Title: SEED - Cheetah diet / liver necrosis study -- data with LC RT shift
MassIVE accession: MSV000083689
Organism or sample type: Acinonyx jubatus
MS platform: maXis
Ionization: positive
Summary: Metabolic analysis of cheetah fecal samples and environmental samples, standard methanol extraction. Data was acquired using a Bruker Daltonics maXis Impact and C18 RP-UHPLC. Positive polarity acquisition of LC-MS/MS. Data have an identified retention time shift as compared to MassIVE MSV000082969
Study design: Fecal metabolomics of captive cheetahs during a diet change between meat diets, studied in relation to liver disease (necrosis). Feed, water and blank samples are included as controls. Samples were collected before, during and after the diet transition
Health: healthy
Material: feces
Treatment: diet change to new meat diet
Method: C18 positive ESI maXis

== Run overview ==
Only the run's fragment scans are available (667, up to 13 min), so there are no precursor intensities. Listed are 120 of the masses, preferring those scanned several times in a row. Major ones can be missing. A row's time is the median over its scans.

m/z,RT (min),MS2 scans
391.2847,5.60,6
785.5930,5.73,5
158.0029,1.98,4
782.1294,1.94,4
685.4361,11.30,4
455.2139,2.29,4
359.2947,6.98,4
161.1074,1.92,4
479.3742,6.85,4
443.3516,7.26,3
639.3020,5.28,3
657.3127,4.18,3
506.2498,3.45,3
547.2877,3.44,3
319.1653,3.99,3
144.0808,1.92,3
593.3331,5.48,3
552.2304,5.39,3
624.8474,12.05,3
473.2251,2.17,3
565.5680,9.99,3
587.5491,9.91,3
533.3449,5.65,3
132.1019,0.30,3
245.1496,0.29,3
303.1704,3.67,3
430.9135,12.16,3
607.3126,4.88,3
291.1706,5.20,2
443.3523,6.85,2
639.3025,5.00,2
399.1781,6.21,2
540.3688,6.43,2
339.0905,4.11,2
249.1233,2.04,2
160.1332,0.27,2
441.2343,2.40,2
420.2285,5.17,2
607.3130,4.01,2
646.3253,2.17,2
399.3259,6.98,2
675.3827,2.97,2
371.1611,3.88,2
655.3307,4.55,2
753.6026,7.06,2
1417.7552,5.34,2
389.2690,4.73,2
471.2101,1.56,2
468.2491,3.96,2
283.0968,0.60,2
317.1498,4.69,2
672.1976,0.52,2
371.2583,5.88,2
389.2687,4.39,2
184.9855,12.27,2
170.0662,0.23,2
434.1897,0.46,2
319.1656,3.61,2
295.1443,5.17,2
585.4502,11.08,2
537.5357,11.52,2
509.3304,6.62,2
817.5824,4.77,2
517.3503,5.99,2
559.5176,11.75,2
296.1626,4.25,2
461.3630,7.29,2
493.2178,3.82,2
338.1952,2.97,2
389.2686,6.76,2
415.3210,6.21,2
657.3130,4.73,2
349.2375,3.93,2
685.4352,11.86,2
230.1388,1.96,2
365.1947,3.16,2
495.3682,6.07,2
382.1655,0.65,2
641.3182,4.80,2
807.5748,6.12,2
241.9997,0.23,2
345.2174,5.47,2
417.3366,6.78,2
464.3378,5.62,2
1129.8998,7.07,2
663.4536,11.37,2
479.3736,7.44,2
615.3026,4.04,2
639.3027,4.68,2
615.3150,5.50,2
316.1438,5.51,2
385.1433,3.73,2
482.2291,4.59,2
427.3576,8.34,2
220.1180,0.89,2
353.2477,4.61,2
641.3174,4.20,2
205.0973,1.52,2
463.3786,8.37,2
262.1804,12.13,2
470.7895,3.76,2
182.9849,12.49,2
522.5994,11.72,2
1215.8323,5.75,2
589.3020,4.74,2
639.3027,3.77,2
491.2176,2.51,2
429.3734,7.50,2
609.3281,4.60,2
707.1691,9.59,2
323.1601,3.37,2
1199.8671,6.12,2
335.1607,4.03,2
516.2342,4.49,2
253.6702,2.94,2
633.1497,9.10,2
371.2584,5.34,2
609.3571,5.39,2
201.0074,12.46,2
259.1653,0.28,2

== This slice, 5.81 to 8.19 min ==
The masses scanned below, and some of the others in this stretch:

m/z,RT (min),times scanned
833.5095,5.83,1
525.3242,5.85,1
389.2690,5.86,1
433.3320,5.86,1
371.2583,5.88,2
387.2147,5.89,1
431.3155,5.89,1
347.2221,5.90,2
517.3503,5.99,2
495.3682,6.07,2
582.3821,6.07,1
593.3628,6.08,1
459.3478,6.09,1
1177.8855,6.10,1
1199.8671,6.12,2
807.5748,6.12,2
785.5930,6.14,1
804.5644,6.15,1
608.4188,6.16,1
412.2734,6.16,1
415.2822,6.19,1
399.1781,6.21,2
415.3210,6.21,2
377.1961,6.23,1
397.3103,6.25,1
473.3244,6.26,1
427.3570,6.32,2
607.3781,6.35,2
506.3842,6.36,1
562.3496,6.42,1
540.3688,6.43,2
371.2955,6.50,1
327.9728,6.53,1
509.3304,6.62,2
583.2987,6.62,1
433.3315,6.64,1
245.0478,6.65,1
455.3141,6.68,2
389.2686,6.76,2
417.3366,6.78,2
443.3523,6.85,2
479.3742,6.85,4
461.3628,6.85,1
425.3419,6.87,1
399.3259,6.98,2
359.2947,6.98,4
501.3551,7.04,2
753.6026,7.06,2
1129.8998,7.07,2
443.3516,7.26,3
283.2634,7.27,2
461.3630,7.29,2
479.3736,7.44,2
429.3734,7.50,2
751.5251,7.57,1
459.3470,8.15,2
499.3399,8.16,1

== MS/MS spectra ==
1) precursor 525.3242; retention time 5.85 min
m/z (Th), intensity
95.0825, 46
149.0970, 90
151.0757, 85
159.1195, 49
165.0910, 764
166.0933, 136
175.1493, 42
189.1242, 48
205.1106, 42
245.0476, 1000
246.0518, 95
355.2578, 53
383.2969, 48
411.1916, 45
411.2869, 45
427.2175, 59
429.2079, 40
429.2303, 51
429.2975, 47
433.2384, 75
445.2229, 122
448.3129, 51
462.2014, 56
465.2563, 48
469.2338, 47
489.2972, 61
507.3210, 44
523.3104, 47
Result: Fragments with one fitting formula: 165.0910 C10H13O2+, 151.0757 C9H11O2+.

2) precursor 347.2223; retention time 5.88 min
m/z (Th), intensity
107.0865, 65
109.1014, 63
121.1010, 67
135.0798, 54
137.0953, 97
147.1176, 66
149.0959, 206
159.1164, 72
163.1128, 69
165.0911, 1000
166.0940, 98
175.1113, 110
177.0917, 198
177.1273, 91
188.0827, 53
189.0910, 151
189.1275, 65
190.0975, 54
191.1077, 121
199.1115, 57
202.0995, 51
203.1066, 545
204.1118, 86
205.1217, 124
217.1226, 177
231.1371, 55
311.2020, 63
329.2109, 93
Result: C21H31O4+; most likely C21H30O4 as [M+H]+. No structure assigned.
Annotated peaks: 107.0865 C8H11+; 109.1014 C8H13+; 121.1010 C9H13+; 135.0798 C9H11O+; 137.0953 C9H13O+; 147.1176 C11H15+; 149.0959 C10H13O+ (loss of C11H18O3); 159.1164 C12H15+ (loss of C9H16O4); 163.1128 C11H15O+ (loss of C10H16O3); 165.0911 C10H13O2+ (loss of C11H18O2); 175.1113 C12H15O+ (loss of C9H16O3); 177.0917 C11H13O2+ (loss of C10H18O2); 177.1273 C12H17O+ (loss of C9H14O3); 189.0910 C12H13O2+ (loss of C9H18O2); 189.1275 C13H17O+ (loss of C8H14O3); 199.1115 C14H15O+ (loss of C7H16O3); 203.1066 C13H15O2+ (loss of C8H16O2); 205.1217 C13H17O2+ (loss of C8H14O2); 217.1226 C14H17O2+ (loss of C7H14O2); 231.1371 C15H19O2+ (loss of C6H12O2); 329.2109 C21H29O3+ (loss of H2O)
Structure candidates for C21H30O4 [M+H]+, most likely first: Cc1c(C)c2c(c(C)c1O)C=CC(C)(CCCC(C)CCC(=O)O)O2 (in silico) 0.14; something else 0.86

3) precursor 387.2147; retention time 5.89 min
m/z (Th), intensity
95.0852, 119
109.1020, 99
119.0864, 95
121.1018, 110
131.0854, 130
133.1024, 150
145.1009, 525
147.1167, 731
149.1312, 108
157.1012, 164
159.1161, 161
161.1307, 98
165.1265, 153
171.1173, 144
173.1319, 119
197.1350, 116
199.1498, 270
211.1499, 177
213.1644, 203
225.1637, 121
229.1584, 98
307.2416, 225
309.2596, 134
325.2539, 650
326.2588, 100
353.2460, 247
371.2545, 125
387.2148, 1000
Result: Ion formula probably C21H32NaO5+.
Annotated peaks: 95.0852 C7H11+; 109.1020 C8H13+; 119.0864 C9H11+; 121.1018 C9H13+; 131.0854 C10H11+; 145.1009 C11H13+; 147.1167 C11H15+; 157.1012 C12H13+; 159.1161 C12H15+; 165.1265 C11H17O+; 171.1173 C13H15+; 173.1319 C13H17+; 213.1644 C16H21+ (loss of C5H11NaO5); 225.1637 C17H21+; 229.1584 C16H21O+ (loss of C5H11NaO4); 387.2148 C21H32NaO5+ (precursor)
Structure candidates for C21H32O5 [M+Na]+, most likely first: Tetrahydrocortisone, CC12CCC(O)CC1CCC1C2C(=O)CC2(C)C1CCC2(O)C(=O)CO 0.28; 3a,11b,21-Trihydroxy-20-oxo-5b-pregnan-18-al, CC12CCC(O)CC1CCC1C2C(O)CC2(C=O)C(C(=O)CO)CCC12 0.22; Tetrahydroaldosterone, CC12CCC(O)CC1CCC1C2C2CC3(C(O)O2)C(C(=O)CO)CCC13 0.07; something else 0.43

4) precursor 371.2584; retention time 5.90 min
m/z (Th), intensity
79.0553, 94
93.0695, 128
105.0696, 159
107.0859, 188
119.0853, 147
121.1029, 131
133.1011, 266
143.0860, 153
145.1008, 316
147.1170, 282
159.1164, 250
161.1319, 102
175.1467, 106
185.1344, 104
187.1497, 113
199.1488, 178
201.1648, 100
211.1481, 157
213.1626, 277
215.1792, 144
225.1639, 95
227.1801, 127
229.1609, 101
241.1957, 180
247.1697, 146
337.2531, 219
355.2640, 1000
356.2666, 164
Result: Level 3: related to the [M+H-2H2O]+ ion of 6a,12a-Dihydroxylithocholic acid, CC(CCC(=O)O)C1CCC2C3CC(O)C4CC(O)CCC4(C)C3CC(O)C12C, with -H2 (-2.0157 Da). That gives C24H35O3+. The link is tentative.
Annotated peaks: 93.0695 C7H9+; 105.0696 C8H9+; 107.0859 C8H11+; 119.0853 C9H11+; 133.1011 C10H13+; 143.0860 C11H11+; 145.1008 C11H13+; 147.1170 C11H15+; 159.1164 C12H15+; 161.1319 C12H17+; 199.1488 C15H19+ (loss of C9H16O3); 201.1648 C15H21+ (loss of C9H14O3); 211.1481 C16H19+ (loss of C8H16O3); 215.1792 C16H23+ (loss of C8H12O3); 225.1639 C17H21+ (loss of C7H14O3); 227.1801 C17H23+ (loss of C7H12O3); 241.1957 C18H25+ (loss of C6H10O3); 247.1697 C16H23O2+ (loss of C8H12O)

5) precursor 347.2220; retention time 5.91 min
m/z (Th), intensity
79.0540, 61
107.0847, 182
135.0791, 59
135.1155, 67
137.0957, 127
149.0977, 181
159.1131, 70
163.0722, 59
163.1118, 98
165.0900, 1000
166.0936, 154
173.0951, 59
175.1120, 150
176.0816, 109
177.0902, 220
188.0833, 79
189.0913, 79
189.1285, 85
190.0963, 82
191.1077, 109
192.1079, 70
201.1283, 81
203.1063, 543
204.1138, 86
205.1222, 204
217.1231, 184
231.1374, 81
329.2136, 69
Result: C21H31O4+; most likely C21H30O4 as [M+H]+. No structure assigned.
Annotated peaks: 79.0540 C6H7+; 107.0847 C8H11+; 137.0957 C9H13O+; 163.1118 C11H15O+ (loss of C10H16O3); 175.1120 C12H15O+ (loss of C9H16O3); 177.0902 C11H13O2+ (loss of C10H18O2); 189.0913 C12H13O2+ (loss of C9H18O2); 191.1077 C12H15O2+ (loss of C9H16O2); 201.1283 C14H17O+ (loss of C7H14O3); 203.1063 C13H15O2+ (loss of C8H16O2); 205.1222 C13H17O2+ (loss of C8H14O2); 217.1231 C14H17O2+ (loss of C7H14O2); 231.1374 C15H19O2+ (loss of C6H12O2)
Structure candidates for C21H30O4 [M+H]+, most likely first: Cc1c(C)c2c(c(C)c1O)C=CC(C)(CCCC(C)CCC(=O)O)O2 (in silico) 0.13; something else 0.87

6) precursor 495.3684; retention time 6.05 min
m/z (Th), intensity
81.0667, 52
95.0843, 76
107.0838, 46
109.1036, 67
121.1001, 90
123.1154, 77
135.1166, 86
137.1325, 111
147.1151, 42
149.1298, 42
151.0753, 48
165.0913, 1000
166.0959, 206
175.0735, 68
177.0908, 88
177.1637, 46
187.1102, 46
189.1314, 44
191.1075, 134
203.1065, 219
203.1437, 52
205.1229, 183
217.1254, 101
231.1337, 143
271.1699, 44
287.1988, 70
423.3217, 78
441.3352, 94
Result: C29H51O6+; most likely C29H50O6 as [M+H]+. No structure assigned.
Annotated peaks: 135.1166 C10H15+; 137.1325 C10H17+; 151.0753 C9H11O2+; 165.0913 C10H13O2+; 177.0908 C11H13O2+; 177.1637 C13H21+; 191.1075 C12H15O2+; 203.1065 C13H15O2+; 203.1437 C14H19O+; 205.1229 C13H17O2+; 271.1699 C18H23O2+; 441.3352 C29H45O3+ (loss of 3 H2O)

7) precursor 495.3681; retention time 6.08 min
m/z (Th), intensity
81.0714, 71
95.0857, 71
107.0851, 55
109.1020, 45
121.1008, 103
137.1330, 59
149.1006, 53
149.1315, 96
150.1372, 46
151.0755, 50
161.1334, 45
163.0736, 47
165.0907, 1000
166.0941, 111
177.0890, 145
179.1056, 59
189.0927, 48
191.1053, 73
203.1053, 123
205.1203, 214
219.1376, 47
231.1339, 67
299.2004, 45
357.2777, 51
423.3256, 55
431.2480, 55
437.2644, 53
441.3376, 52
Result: Ion formula probably C29H51O6+. This ion alone may not settle the call.
Annotated peaks: 95.0857 C7H11+; 107.0851 C8H11+; 109.1020 C8H13+; 121.1008 C9H13+; 137.1330 C10H17+; 151.0755 C9H11O2+; 161.1334 C12H17+; 165.0907 C10H13O2+; 219.1376 C14H19O2+; 423.3256 C29H43O2+; 441.3376 C29H45O3+ (loss of 3 H2O)

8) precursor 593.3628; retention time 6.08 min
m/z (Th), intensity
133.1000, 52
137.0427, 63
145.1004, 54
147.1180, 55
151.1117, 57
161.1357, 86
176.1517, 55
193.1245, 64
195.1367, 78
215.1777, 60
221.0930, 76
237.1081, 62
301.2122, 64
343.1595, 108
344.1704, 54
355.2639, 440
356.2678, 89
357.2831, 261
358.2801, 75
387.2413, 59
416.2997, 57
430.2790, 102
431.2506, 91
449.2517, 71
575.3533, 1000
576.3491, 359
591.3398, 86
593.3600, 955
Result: Mass differences fit H2O to 575.3533. Fragments with one fitting formula: 151.1117 C10H15O+.

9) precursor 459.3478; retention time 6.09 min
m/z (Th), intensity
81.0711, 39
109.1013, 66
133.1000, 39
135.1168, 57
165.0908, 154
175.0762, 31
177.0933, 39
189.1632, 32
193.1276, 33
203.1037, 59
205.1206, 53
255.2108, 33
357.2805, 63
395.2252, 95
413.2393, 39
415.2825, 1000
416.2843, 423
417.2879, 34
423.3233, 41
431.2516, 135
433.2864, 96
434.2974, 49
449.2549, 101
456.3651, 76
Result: Fragments with one fitting formula: 135.1168 C10H15+, 109.1013 C8H13+.

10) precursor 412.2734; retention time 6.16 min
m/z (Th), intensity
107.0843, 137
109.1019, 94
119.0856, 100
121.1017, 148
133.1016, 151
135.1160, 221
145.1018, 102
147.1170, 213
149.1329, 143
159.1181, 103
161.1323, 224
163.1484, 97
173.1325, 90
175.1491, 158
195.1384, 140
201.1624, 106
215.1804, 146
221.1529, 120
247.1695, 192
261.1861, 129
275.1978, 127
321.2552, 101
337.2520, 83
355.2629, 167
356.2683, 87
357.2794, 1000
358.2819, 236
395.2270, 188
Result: Fragments with one fitting formula: 173.1325 C13H17+, 163.1484 C12H19+, 161.1323 C12H17+, 149.1329 C11H17+, 147.1170 C11H15+, 133.1016 C10H13+, 121.1017 C9H13+, 119.0856 C9H11+.

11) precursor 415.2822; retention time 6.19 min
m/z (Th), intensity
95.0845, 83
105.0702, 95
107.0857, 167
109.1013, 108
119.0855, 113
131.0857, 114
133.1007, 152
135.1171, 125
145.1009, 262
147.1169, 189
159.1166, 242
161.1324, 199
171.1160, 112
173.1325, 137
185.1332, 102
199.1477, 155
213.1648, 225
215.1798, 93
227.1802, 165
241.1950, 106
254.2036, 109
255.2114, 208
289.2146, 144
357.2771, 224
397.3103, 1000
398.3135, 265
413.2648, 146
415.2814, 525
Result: Ion formula C24H40NaO4+; adduct and structure open.
Annotated peaks: 105.0702 C8H9+; 107.0857 C8H11+; 109.1013 C8H13+; 119.0855 C9H11+; 131.0857 C10H11+; 133.1007 C10H13+; 135.1171 C10H15+; 145.1009 C11H13+; 147.1169 C11H15+; 159.1166 C12H15+; 161.1324 C12H17+; 171.1160 C13H15+; 173.1325 C13H17+; 185.1332 C14H17+; 199.1477 C15H19+; 213.1648 C16H21+; 215.1798 C16H23+; 227.1802 C17H23+; 241.1950 C18H25+; 255.2114 C19H27+; 289.2146 C17H30NaO2+ (loss of C7H10O2); 357.2771 C22H38NaO2+ (loss of C2H2O2); 415.2814 C24H40NaO4+ (precursor)

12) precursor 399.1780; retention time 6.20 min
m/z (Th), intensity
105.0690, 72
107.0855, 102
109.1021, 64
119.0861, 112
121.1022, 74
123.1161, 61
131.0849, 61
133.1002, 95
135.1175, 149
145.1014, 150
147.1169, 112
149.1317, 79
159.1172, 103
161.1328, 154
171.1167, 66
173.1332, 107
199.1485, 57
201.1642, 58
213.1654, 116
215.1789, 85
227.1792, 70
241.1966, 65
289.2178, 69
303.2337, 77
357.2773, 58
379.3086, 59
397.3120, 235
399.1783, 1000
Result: C21H28NaO6+; most likely C21H28O6 as [M+Na]+. No structure assigned. This ion alone may not settle the call.
Annotated peaks: 105.0690 C8H9+; 107.0855 C8H11+; 109.1021 C8H13+; 119.0861 C9H11+; 123.1161 C9H15+; 131.0849 C10H11+; 135.1175 C10H15+; 145.1014 C11H13+; 147.1169 C11H15+; 149.1317 C11H17+; 159.1172 C12H15+; 161.1328 C12H17+; 171.1167 C13H15+; 173.1332 C13H17+; 199.1485 C15H19+; 201.1642 C15H21+ (loss of C6H7NaO6); 215.1789 C16H23+ (loss of C5H5NaO6); 227.1792 C17H23+ (loss of C4H5NaO6); 399.1783 C21H28NaO6+ (precursor)

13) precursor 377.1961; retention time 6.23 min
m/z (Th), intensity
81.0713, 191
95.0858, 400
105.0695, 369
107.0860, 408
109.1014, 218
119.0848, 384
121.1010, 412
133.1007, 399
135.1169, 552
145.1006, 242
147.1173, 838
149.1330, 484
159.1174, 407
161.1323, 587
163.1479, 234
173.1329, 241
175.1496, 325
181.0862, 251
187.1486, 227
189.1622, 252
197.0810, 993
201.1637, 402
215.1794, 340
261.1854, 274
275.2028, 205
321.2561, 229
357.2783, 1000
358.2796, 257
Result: Elutes with scan 12, and the two masses fit one molecule, C21H28O6, as [M+Na]+ there and [M+H]+ here. That would make the ion C21H29O6+.
Annotated peaks: 95.0858 C7H11+; 105.0695 C8H9+; 107.0860 C8H11+; 109.1014 C8H13+; 119.0848 C9H11+; 121.1010 C9H13+; 133.1007 C10H13+; 135.1169 C10H15+; 145.1006 C11H13+; 147.1173 C11H15+; 149.1330 C11H17+; 159.1174 C12H15+; 161.1323 C12H17+; 163.1479 C12H19+; 173.1329 C13H17+; 181.0862 C10H13O3+ (loss of C11H16O3); 187.1486 C14H19+ (loss of C7H10O6); 197.0810 C10H13O4+ (loss of C11H16O2); 201.1637 C15H21+ (loss of C6H8O6); 215.1794 C16H23+ (loss of C5H6O6); 261.1854 C17H25O2+ (loss of C4H4O4)

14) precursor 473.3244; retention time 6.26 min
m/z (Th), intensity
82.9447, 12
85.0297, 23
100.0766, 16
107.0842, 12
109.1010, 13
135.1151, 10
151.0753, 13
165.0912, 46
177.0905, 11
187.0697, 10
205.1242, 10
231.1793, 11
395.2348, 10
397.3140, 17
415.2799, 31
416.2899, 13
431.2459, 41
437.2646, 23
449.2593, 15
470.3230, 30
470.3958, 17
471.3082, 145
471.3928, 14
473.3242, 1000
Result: Ion formula C27H46NaO5+; adduct and structure open. This scan alone may not settle the call.

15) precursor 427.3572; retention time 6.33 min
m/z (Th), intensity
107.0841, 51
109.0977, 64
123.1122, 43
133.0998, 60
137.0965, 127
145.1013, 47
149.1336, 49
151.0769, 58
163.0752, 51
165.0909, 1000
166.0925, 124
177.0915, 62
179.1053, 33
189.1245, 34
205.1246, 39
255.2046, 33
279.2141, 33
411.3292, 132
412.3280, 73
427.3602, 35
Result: Ion formula probably C29H47O2+. The call may need more than this one scan.
Annotated peaks: 137.0965 C9H13O+; 145.1013 C11H13+; 163.0752 C10H11O2+; 165.0909 C10H13O2+; 177.0915 C11H13O2+; 427.3602 C29H47O2+ (precursor)

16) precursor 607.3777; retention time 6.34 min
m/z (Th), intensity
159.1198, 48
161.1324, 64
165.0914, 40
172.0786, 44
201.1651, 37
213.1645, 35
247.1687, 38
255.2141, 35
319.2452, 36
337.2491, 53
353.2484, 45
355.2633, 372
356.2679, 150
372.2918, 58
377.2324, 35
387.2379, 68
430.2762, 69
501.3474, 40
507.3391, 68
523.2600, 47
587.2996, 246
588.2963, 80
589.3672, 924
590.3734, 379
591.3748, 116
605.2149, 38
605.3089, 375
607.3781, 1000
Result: Mass differences fit H2O to 589.3672. Fragments with one fitting formula: 161.1324 C12H17+.

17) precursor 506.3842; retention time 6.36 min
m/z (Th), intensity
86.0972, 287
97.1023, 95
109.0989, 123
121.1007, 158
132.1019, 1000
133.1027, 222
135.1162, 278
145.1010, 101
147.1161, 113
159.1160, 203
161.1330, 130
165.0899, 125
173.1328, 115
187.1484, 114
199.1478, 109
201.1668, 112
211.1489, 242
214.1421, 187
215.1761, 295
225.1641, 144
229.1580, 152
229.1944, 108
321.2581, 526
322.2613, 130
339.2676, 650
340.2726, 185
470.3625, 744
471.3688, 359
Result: Likely leucinodeoxycholic acid, CC(C)CC(NC(=O)CCC(C)C1CCC2C3CCC4CC(O)CCC4(C)C3CC(O)C12C)C(=O)O or a close isomer (C30H51NO5, [M+H]+).
Annotated peaks: 86.0972 C5H12N+; 121.1007 C9H13+; 132.1019 C6H14NO2+; 135.1162 C10H15+; 145.1010 C11H13+; 147.1161 C11H15+; 159.1160 C12H15+; 161.1330 C12H17+; 173.1328 C13H17+; 187.1484 C14H19+; 199.1478 C15H19+; 211.1489 C16H19+; 225.1641 C17H21+; 229.1580 C16H21O+; 229.1944 C17H25+; 470.3625 C30H48NO3+ (loss of 2 H2O)

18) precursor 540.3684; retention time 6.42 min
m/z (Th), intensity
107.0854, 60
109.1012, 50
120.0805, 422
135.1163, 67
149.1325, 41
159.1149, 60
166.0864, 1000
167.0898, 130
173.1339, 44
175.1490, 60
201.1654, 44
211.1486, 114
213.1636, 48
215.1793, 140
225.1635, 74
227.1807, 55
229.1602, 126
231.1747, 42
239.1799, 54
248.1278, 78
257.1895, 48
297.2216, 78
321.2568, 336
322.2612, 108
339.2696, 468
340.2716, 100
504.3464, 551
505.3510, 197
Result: Putatively Phe-DCA (C33H49NO5, [M+H]+): CC(CCC(=O)NC(Cc1ccccc1)C(=O)O)C1CCC2C3CCC4CC(O)CCC4(C)C3CC(O)C12C Alternative with the same formula: Phenylalanine conjugated chenodeoxycholic acid (CC(CCC(=O)NC(Cc1ccccc1)C(=O)O)C1CCC2C3C(O)CC4CC(O)CCC4(C)C3CCC12C).
Annotated peaks: 107.0854 C8H11+; 109.1012 C8H13+; 120.0805 C8H10N+; 135.1163 C10H15+; 149.1325 C11H17+; 166.0864 C9H12NO2+; 175.1490 C13H19+; 211.1486 C16H19+; 213.1636 C16H21+; 215.1793 C16H23+; 225.1635 C17H21+; 231.1747 C16H23O+; 239.1799 C18H23+; 248.1278 C14H18NO3+; 257.1895 C18H25O+; 297.2216 C21H29O+; 321.2568 C24H33+; 504.3464 C33H46NO3+ (loss of 2 H2O)

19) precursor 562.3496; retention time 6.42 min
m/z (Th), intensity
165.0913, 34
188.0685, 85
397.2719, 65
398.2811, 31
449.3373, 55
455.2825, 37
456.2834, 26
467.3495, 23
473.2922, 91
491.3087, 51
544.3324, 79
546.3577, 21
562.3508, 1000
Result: Comes out with scan 18, and together they fit one molecule, C33H49NO5, as [M+H]+ there and [M+Na]+ here. So this ion is probably C33H49NNaO5+.

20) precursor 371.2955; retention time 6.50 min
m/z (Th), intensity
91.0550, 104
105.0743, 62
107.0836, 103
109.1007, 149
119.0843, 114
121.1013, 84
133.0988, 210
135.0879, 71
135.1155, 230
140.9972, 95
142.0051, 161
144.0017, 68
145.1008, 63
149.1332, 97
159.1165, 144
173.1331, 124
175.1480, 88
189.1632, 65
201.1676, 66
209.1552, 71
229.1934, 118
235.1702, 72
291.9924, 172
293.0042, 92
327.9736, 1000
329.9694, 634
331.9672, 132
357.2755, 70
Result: Fragments with one fitting formula: 173.1331 C13H17+, 159.1165 C12H15+, 145.1008 C11H13+, 121.1013 C9H13+.

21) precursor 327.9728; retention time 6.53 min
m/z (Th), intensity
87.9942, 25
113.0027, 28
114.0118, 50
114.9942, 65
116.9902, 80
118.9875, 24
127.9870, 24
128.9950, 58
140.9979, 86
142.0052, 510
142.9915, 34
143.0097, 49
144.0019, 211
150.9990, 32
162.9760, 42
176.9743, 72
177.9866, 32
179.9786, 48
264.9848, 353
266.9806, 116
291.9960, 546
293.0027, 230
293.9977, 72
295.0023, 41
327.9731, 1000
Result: C9H6Cl2F6NO+; most likely C9H5Cl2F6NO as [M+H]+. No structure assigned.
Annotated peaks: 87.9942 C3H3ClN+; 114.0118 C2H6ClFNO+; 114.9942 C5H4ClO+; 116.9902 C5H3ClF+; 118.9875 C2H3ClF3+; 142.0052 C6H5ClNO+ (loss of C3HClF6); 162.9760 C6H2ClF2O+ (loss of C3H4ClF4N); 176.9743 C6H5Cl2NO+•; 177.9866 C6H3ClF2NO+ (loss of C3H3ClF4); 179.9786 C6H5Cl2FN+ (loss of C3HF5O); 264.9848 C8H4ClF6O+ (loss of CH2ClN); 291.9960 C9H5ClF6NO+ (loss of HCl); 327.9731 C9H6Cl2F6NO+ (precursor)
Structure candidates for C9H5Cl2F6NO [M+H]+, most likely first: 2,5-dichloro-4-(1,1,2,3,3,3-hexafluoropropoxy)aniline, Nc1cc(Cl)c(OC(F)(F)C(F)C(F)(F)F)cc1Cl 0.48; Nc1c(Cl)cc(OC(F)(F)C(F)C(F)(F)F)cc1Cl (in silico) 0.03; something else 0.49

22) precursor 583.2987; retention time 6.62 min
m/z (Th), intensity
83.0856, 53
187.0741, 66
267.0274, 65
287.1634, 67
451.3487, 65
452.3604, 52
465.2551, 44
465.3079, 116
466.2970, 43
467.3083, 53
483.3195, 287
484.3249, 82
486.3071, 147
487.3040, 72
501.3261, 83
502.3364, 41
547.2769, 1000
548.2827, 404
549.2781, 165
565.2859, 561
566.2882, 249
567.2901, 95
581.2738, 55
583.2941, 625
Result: Mass differences fit 2 H2O to 547.2769. Fragments with one fitting formula: 83.0856 C6H11+.

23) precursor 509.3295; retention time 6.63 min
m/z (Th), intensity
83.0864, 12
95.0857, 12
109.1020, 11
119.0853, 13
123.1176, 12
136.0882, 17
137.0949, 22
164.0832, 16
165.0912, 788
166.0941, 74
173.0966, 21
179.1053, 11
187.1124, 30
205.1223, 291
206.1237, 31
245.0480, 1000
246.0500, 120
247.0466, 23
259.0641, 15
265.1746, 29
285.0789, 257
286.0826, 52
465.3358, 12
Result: C29H49O5S+; most likely C29H48O5S as [M+H]+. No structure assigned.
Annotated peaks: 165.0912 C10H13O2+; 205.1223 C13H17O2+; 245.0480 C10H13O5S+; 285.0789 C13H17O5S+
Structure candidates for C29H48O5S [M+H]+, most likely first: Cc1c(C)c2c(c(C)c1OS(=O)(=O)O)CCC(C)(C=CCC(C)CCCC(C)CCCC(C)C)O2 (in silico) 0.10; something else 0.90

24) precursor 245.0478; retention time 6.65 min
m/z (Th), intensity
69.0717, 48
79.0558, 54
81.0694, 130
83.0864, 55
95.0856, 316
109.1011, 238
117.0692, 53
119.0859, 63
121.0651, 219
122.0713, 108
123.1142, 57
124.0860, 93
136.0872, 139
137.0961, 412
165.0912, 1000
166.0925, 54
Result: Ion formula probably C10H13O5S+.
Annotated peaks: 81.0694 C6H9+ (loss of C4H4O5S); 83.0864 C6H11+ (loss of C4H2O5S); 95.0856 C7H11+ (loss of C3H2O5S); 109.1011 C8H13+ (loss of C2O5S); 117.0692 C9H9+ (loss of CH4O5S); 119.0859 C9H11+ (loss of CH2O5S); 121.0651 C8H9O+ (loss of C2H4O4S); 137.0961 C9H13O+ (loss of CO4S); 165.0912 C10H13O2+ (loss of SO3)
Structure candidates for C10H12O5S [M+H]+, most likely first: Cc1cc(OS(=O)(=O)O)c(C)c(C)c1C=O (in silico) 0.14; something else 0.86

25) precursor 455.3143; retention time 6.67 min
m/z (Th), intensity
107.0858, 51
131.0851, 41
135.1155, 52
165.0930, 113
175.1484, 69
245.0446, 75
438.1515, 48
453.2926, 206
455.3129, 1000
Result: Ion formula probably C27H44NaO4+. This scan alone may not settle the call.

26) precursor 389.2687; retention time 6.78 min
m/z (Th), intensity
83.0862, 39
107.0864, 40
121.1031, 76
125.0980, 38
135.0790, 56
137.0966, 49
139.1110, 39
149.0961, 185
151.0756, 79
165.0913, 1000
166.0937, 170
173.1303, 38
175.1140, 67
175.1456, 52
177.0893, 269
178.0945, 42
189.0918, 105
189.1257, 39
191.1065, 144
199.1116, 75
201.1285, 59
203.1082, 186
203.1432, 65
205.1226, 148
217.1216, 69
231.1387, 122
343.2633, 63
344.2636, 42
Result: C24H37O4+; most likely C24H36O4 as [M+H]+. No structure assigned.
Annotated peaks: 107.0864 C8H11+; 137.0966 C9H13O+; 149.0961 C10H13O+; 151.0756 C9H11O2+; 165.0913 C10H13O2+; 189.0918 C12H13O2+; 191.1065 C12H15O2+ (loss of C12H22O2); 199.1116 C14H15O+ (loss of C10H22O3); 203.1432 C14H19O+ (loss of C10H18O3); 205.1226 C13H17O2+ (loss of C11H20O2); 217.1216 C14H17O2+ (loss of C10H20O2); 231.1387 C15H19O2+ (loss of C9H18O2); 343.2633 C23H35O2+ (loss of CH2O2)
Structure candidates for C24H36O4 [M+H]+, most likely first: CC(=CCCC(C)CCCC1(C)CCc2c(C)c(O)c(C)c(C)c2O1)C(=O)O (in silico) 0.15; CCCCCCCC=CC1(C)CCc2c(C)c(OCC(=O)O)c(C)c(C)c2O1 0.09; something else 0.76

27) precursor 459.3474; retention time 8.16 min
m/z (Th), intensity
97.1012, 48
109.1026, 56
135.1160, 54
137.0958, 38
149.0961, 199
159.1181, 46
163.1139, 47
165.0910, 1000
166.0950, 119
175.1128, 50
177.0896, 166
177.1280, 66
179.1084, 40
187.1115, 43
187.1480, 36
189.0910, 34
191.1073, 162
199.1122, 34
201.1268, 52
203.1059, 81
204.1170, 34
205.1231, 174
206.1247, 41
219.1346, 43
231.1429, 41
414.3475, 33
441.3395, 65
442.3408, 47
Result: C29H47O4+; most likely C29H46O4 as [M+H]+. No structure assigned. Likely class: Prenol lipids.
Annotated peaks: 97.1012 C7H13+; 135.1160 C10H15+; 149.0961 C10H13O+; 165.0910 C10H13O2+; 175.1128 C12H15O+; 177.1280 C12H17O+; 187.1115 C13H15O+; 191.1073 C12H15O2+; 201.1268 C14H17O+; 203.1059 C13H15O2+; 205.1231 C13H17O2+
Structure candidates for C29H46O4 [M+H]+, most likely first: CC(=CCCC(C)CCCC(C)CCCC1(C)CCc2c(C)c(O)c(C)c(C)c2O1)C(=O)O (in silico) 0.13; Cc1c(C)c2c(c(C=O)c1O)CCC(C)(C(=O)CCC(C)CCCC(C)CCCC(C)C)O2 0.10; something else 0.77

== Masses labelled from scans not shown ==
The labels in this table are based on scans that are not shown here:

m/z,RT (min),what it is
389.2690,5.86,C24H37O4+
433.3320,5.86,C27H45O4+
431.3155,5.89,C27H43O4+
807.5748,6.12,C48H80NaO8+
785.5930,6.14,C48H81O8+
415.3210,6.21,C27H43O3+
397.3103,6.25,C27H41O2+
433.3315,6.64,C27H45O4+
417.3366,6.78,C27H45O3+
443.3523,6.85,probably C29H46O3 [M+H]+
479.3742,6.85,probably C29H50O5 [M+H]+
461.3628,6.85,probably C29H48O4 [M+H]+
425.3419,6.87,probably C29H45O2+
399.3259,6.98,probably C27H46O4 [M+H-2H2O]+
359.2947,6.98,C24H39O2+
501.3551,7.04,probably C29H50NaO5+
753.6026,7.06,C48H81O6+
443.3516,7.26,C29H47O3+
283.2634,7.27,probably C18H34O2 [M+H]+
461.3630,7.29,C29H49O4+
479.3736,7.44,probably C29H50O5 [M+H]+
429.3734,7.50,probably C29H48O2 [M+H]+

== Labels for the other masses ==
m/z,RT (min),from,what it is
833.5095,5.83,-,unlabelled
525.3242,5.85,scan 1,unlabelled
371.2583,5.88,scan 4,C24H35O3+
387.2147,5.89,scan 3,tentatively C21H32NaO5+
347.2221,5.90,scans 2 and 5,probably C21H30O4 [M+H]+
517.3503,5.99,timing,probably [M+Na]+ of the molecule that gives 495.3682 (C29H50O6)
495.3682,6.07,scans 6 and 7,probably C29H50O6 [M+H]+
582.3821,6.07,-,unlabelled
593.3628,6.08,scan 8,unlabelled
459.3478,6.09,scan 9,unlabelled
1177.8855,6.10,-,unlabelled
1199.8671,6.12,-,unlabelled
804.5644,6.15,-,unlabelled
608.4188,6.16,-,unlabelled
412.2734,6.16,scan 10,unlabelled
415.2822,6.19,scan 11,C24H40NaO4+
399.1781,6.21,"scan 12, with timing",probably [M+Na]+ of the molecule that gives 377.1961 (C21H28O6)
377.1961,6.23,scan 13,probably C21H28O6 [M+H]+
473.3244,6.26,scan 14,probably C27H46NaO5+
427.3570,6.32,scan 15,tentatively C29H47O2+
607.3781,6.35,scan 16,unlabelled
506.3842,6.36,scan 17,"likely leucinodeoxycholic acid or an isomer, C30H51NO5 [M+H]+"
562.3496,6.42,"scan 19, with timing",probably [M+Na]+ of the molecule that gives 540.3688 (putatively Phe-DCA or an isomer)
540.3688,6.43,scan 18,"putatively Phe-DCA or an isomer, C33H49NO5 [M+H]+"
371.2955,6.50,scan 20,unlabelled
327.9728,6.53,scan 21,probably C9H5Cl2F6NO [M+H]+
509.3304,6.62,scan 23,probably C29H48O5S [M+H]+
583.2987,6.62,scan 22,unlabelled
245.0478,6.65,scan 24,tentatively C10H13O5S+
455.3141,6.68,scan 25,tentatively C27H44NaO4+
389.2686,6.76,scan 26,probably C24H36O4 [M+H]+
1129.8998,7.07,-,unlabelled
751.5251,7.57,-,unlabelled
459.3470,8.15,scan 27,probably C29H46O4 [M+H]+
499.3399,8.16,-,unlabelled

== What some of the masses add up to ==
- At 6.07 min, 2 masses probably come from one molecule, C29H50O6: 495.3682 [M+H]+ and 517.3503 [M+Na]+.
- At 6.23 min, 2 masses probably come from one molecule, C21H28O6: 377.1961 [M+H]+ and 399.1781 [M+Na]+.
- At 6.43 min, 2 masses probably come from one molecule, putatively Phe-DCA or an isomer (C33H49NO5): 540.3688 [M+H]+ and 562.3496 [M+Na]+.